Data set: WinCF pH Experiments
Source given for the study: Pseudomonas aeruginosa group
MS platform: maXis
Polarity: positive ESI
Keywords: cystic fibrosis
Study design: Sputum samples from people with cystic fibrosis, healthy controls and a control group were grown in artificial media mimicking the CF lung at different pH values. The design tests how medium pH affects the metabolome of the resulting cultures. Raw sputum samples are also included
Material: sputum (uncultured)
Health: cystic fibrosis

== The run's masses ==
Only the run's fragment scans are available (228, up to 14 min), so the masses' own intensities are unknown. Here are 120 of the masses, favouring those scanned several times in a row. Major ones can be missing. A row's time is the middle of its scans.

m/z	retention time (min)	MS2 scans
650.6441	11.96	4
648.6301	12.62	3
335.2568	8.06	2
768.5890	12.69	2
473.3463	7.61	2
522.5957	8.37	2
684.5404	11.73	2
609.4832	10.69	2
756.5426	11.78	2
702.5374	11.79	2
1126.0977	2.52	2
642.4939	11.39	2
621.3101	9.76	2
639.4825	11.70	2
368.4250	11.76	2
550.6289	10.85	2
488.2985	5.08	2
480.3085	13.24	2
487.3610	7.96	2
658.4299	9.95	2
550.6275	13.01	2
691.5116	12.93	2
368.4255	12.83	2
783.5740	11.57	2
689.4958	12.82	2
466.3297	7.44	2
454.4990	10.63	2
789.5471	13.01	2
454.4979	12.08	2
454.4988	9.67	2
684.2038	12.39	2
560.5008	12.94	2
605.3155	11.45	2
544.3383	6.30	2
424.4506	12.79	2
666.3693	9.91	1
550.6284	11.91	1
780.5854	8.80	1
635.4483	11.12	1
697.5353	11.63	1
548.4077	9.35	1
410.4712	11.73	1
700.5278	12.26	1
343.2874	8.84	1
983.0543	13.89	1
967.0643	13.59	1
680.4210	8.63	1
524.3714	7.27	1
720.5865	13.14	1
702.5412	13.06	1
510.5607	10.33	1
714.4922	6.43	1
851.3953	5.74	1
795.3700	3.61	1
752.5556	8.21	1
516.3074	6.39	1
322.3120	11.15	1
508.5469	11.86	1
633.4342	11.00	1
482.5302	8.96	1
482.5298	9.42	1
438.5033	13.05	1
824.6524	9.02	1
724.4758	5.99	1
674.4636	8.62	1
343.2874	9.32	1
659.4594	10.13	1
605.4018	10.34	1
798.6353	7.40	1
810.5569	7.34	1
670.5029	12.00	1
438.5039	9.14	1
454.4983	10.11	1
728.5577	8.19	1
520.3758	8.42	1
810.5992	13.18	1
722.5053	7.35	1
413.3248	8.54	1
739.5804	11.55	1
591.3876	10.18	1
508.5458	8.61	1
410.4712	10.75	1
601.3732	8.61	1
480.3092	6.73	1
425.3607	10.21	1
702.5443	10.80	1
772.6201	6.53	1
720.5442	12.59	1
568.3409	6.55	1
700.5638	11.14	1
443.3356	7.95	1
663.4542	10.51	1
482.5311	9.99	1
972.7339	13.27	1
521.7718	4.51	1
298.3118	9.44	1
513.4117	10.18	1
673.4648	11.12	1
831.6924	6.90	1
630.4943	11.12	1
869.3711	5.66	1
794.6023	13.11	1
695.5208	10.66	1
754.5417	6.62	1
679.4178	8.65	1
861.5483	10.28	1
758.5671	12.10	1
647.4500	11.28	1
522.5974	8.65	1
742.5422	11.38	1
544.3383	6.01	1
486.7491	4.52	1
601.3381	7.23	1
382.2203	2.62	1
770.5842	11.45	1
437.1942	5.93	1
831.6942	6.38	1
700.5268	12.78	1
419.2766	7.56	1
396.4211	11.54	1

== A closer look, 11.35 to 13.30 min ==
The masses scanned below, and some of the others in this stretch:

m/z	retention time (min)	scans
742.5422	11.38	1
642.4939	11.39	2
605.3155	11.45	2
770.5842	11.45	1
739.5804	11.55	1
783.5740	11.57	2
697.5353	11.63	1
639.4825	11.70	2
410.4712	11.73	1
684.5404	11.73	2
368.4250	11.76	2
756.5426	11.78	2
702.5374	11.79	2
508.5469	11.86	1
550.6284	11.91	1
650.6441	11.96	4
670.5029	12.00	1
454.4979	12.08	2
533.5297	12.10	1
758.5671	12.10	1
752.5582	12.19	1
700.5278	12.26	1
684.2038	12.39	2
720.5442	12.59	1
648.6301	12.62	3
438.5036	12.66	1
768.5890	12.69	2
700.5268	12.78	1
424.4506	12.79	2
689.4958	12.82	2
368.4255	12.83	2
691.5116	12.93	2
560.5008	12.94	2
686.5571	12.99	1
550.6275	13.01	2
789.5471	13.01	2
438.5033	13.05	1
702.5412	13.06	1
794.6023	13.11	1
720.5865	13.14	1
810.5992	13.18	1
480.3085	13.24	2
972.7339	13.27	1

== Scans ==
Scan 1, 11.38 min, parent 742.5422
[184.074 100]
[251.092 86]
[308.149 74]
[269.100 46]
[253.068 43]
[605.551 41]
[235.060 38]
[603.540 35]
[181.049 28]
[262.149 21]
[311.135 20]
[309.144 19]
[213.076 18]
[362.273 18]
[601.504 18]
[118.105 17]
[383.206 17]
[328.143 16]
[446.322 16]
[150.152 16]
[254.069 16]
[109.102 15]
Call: Level 4: C41H77NO8P+.
Peak formulas, by exact mass:
- 181.049: C9H9O4+
- 184.074: C5H15NO4P+
- 213.076: C10H13O5+
- 235.060: C12H11O5+
- 251.092: C13H15O5+
- 308.149: C16H22NO5+
- 309.144: C13H26O6P+
- 328.143: C16H25O5P+•
- 605.551: C39H73O4+ (loss of C2H4NO4P)

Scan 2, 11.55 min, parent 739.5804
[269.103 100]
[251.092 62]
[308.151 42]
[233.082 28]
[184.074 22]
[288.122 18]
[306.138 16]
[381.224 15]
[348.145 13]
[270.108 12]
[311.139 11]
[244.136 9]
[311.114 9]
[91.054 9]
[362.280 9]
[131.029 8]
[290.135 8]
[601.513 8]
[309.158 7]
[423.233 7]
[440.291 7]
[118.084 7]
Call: Low-mass fragments fit 91.054 C7H7+.

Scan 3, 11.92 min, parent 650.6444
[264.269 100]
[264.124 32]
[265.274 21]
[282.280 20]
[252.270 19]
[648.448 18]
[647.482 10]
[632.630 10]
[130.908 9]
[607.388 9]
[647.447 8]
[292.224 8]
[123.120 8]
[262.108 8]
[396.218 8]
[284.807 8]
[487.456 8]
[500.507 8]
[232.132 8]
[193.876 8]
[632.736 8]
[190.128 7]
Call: [M+H]+ of Cer 18:1;O2/24:0, C42H83NO3 (rule-based lipid annotation). Double-bond positions are not determined.
Peak formulas, by exact mass:
- 264.269: C18H34N+
- 282.280: C18H36NO+
- 632.630: C42H82NO2+ (loss of H2O)

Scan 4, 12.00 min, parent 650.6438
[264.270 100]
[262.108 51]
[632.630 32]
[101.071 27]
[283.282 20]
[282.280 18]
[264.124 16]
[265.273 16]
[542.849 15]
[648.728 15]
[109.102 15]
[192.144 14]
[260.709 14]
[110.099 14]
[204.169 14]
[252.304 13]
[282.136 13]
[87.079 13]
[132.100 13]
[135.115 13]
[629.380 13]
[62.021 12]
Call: The fragments point to ceramide: Cer 18:1;O2/24:0, C42H83NO3, [M+H]+.
Peak formulas, by exact mass:
- 282.280: C18H36NO+
- 632.630: C42H82NO2+ (loss of H2O)

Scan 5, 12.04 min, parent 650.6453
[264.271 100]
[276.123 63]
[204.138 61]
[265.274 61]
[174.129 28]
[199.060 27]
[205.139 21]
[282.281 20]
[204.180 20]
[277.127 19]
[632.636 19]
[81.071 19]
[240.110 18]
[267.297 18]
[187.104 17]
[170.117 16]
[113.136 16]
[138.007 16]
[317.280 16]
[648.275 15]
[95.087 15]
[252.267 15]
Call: ceramide; Cer 18:1;O2/24:0; C42H83NO3; [M+H]+.
Peak formulas, by exact mass:
- 81.071: C6H9+
- 170.117: C9H16NO2+
- 252.267: C17H34N+
- 632.636: C42H82NO2+ (loss of H2O)

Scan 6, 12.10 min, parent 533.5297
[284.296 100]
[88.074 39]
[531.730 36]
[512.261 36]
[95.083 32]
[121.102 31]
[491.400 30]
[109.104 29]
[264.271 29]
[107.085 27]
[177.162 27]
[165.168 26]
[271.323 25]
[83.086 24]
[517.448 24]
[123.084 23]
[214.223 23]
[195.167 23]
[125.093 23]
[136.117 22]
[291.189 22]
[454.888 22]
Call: Ion formula probably C36H69O2+. Some main peaks are unassigned, so the spectrum may be mixed.

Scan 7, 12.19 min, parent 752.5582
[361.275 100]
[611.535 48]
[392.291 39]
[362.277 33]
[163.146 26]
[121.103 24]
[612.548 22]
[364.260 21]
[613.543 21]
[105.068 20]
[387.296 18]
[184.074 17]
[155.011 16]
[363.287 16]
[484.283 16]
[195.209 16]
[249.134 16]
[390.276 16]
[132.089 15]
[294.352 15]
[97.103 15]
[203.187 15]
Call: Ion formula C43H79NO7P+; adduct and structure open. Estimated probability 0.99. Likely class: Glycerophospholipids.
Peak formulas, by exact mass:
- 155.011: C3H8O5P+
- 361.275: C23H37O3+
- 363.287: C23H39O3+
- 364.260: C18H39NO4P+
- 390.276: C20H41NO4P+
- 392.291: C20H43NO4P+
- 484.283: C25H43NO6P+
- 612.548: C37H75NO3P+ (loss of C6H4O4)

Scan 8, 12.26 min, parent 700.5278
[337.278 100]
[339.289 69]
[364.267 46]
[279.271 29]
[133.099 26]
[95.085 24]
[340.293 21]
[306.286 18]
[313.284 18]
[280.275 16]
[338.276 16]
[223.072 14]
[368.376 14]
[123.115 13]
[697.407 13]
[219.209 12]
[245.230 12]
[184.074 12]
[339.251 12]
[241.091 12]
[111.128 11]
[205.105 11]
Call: Ion formula probably C39H75NO7P+. Estimated probability 0.89.
Peak formulas, by exact mass:
- 95.085: C7H11+
- 219.209: C16H27+
- 223.072: C8H16O5P+
- 337.278: C24H35N+•
- 339.251: C20H35O4+
- 339.289: C21H39O3+

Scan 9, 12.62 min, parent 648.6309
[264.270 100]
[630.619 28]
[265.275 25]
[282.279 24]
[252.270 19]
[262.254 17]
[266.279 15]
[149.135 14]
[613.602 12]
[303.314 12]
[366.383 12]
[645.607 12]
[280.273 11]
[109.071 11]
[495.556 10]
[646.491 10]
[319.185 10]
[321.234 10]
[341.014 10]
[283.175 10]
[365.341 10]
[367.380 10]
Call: [M+H]+ of Cer 18:1;O2/24:1, C42H81NO3 (rule-based lipid annotation).
Peak formulas, by exact mass:
- 252.270: C17H34N+
- 262.254: C18H32N+
- 264.270: C18H34N+
- 282.279: C18H36NO+
- 365.341: C24H45O2+
- 630.619: C42H80NO2+ (loss of H2O)

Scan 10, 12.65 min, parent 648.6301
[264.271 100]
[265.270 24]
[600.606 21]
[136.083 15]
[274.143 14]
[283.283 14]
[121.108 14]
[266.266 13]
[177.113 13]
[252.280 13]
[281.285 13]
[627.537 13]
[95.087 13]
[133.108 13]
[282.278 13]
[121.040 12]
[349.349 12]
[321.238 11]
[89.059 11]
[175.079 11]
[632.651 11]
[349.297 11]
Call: Cer 18:1;O2/24:1, C42H81NO3, [M+H]+; ceramide by its class-specific fragments.
Peak formulas, by exact mass:
- 281.285: C19H37O+
- 282.278: C18H36NO+
- 349.297: C22H39NO2+•
- 600.606: C41H78NO+ (loss of CH4O2)

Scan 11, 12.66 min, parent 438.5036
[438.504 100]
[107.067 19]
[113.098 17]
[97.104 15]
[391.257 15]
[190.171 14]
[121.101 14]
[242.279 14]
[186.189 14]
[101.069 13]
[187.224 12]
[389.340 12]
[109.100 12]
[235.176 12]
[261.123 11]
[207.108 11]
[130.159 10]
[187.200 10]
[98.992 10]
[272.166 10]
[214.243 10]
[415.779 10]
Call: Ion formula probably C30H64N+. Some main peaks are unassigned, so the spectrum may be mixed.

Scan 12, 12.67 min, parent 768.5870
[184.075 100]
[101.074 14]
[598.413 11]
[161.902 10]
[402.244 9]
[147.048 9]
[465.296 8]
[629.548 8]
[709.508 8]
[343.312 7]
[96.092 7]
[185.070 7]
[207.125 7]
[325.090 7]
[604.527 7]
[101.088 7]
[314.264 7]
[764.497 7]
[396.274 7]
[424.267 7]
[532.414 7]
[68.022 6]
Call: [M+H]+ of PC O-36:4, C44H82NO7P (rule-based lipid annotation).
Peak formulas, by exact mass:
- 184.075: C12H10NO+
- 465.296: C23H46O7P+
- 532.414: C29H59NO5P+
- 629.548: C41H73O4+ (loss of C3H10NO3P)

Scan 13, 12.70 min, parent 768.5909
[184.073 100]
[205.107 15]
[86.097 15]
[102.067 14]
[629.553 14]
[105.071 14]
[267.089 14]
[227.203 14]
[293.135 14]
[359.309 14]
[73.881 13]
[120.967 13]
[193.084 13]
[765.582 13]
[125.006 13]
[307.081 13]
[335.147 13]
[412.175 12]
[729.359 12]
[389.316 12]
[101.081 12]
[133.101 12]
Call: [M+H]+ of PC O-36:4, C44H82NO7P (rule-based lipid annotation).
Peak formulas, by exact mass:
- 86.097: C5H12N+
- 105.071: C8H9+
- 120.967: C2H2O4P+
- 133.101: C10H13+
- 184.073: C5H15NO4P+
- 389.316: C22H46O3P+
- 629.553: C41H73O4+ (loss of C3H10NO3P)

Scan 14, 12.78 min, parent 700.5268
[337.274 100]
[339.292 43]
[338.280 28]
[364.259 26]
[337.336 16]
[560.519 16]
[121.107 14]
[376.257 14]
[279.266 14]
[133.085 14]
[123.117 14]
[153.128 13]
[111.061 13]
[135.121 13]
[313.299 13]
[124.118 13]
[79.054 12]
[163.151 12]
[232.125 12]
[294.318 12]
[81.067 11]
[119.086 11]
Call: Ion formula C39H75NO7P+; adduct and structure open. Estimated probability 0.99.
Peak formulas, by exact mass:
- 79.054: C6H7+
- 119.086: C9H11+
- 123.117: C9H15+
- 153.128: C10H17O+
- 337.274: C21H37O3+
- 339.292: C24H37N+•
- 364.259: C18H39NO4P+
- 560.519: C33H71NO3P+ (loss of C6H4O4)

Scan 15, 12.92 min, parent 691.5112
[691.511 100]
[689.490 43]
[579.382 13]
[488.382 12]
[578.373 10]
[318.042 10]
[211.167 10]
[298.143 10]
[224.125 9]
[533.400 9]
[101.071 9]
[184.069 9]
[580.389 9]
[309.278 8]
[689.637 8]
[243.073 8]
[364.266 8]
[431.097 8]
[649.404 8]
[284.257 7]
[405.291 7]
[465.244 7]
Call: Ion formula probably C39H72NaO8+. Another ion of the same compound would help confirm this.

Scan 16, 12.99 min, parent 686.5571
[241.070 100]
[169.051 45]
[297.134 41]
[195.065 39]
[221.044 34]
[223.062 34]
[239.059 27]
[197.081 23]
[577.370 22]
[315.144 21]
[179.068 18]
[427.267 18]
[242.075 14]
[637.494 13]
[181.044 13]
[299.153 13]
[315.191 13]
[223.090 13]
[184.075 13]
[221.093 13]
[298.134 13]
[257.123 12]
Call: Ion formula probably C39H76NO8+. Estimated probability 0.78.
Peak formulas, by exact mass:
- 169.051: C11H7NO+•
- 184.075: C12H10NO+
- 195.065: C10H11O4+
- 197.081: C10H13O4+
- 221.044: C11H9O5+
- 241.070: C11H13O6+
- 257.123: C9H21O8+
- 297.134: C15H21O6+
- 315.144: C15H23O7+

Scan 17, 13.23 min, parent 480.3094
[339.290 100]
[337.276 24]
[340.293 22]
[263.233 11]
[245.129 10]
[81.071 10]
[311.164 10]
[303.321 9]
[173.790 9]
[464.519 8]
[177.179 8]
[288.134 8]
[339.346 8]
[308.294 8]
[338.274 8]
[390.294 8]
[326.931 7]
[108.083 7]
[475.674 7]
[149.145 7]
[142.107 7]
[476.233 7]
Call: LPE 18:1, C23H46NO7P, [M+H]+; lysophosphatidylethanolamine by its class-specific fragments.
Peak formulas, by exact mass:
- 81.071: C6H9+
- 245.129: C12H22O3P+
- 308.294: C20H38NO+ (loss of C3H9O6P)
- 339.290: C21H39O3+ (loss of C2H8NO4P)

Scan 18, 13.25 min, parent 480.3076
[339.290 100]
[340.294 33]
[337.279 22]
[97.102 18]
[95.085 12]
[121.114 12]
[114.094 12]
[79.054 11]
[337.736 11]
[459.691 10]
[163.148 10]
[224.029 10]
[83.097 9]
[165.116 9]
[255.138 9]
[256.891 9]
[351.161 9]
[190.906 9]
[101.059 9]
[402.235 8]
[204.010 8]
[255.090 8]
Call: Ion formula probably C23H47NO7P+. Estimated probability 0.83.
Peak formulas, by exact mass:
- 79.054: C6H7+
- 95.085: C7H11+
- 97.102: C7H13+
- 101.059: C5H9O2+
- 163.148: C12H19+
- 255.138: C17H19O2+
- 339.290: C21H39O3+ (loss of C2H8NO4P)

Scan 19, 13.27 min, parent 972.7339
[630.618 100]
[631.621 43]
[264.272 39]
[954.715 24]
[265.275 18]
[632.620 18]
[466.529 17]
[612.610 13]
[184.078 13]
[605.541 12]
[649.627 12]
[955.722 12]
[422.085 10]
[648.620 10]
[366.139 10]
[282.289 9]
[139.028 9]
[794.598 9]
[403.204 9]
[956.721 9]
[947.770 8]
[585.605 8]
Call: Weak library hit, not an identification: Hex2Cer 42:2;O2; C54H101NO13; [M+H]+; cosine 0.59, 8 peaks.

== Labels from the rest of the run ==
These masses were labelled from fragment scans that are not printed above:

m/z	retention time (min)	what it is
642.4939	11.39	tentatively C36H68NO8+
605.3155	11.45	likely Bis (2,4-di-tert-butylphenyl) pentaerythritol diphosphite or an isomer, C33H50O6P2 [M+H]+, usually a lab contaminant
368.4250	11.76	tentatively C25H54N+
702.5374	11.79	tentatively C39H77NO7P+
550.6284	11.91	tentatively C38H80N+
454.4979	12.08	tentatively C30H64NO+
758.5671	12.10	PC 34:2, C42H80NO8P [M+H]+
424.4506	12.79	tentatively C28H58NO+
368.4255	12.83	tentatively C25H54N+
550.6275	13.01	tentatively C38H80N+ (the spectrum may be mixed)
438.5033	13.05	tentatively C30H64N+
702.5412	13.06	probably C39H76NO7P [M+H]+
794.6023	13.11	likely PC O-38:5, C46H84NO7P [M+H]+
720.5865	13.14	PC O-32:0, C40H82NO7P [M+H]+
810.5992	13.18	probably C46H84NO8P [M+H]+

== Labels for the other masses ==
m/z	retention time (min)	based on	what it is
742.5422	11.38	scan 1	C41H77NO8P+
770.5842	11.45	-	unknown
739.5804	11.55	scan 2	unknown
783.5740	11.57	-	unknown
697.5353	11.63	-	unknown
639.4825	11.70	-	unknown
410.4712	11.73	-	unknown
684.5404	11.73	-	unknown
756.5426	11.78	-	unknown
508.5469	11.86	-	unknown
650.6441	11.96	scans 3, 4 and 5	Cer 18:1;O2/24:0, C42H83NO3 [M+H]+
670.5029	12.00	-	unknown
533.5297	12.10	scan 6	tentatively C36H69O2+ (the spectrum may be mixed)
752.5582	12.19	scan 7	C43H79NO7P+
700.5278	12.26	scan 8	tentatively C39H75NO7P+
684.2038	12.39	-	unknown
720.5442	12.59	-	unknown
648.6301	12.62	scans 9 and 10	Cer 18:1;O2/24:1, C42H81NO3 [M+H]+
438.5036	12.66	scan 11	tentatively C30H64N+ (the spectrum may be mixed)
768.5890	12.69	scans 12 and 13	PC O-36:4, C44H82NO7P [M+H]+
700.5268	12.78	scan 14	C39H75NO7P+
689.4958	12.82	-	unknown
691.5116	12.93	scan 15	tentatively C39H72NaO8+
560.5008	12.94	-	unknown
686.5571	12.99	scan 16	tentatively C39H76NO8+
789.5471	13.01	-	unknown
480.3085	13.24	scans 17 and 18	LPE 18:1, C23H46NO7P [M+H]+
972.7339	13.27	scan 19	unknown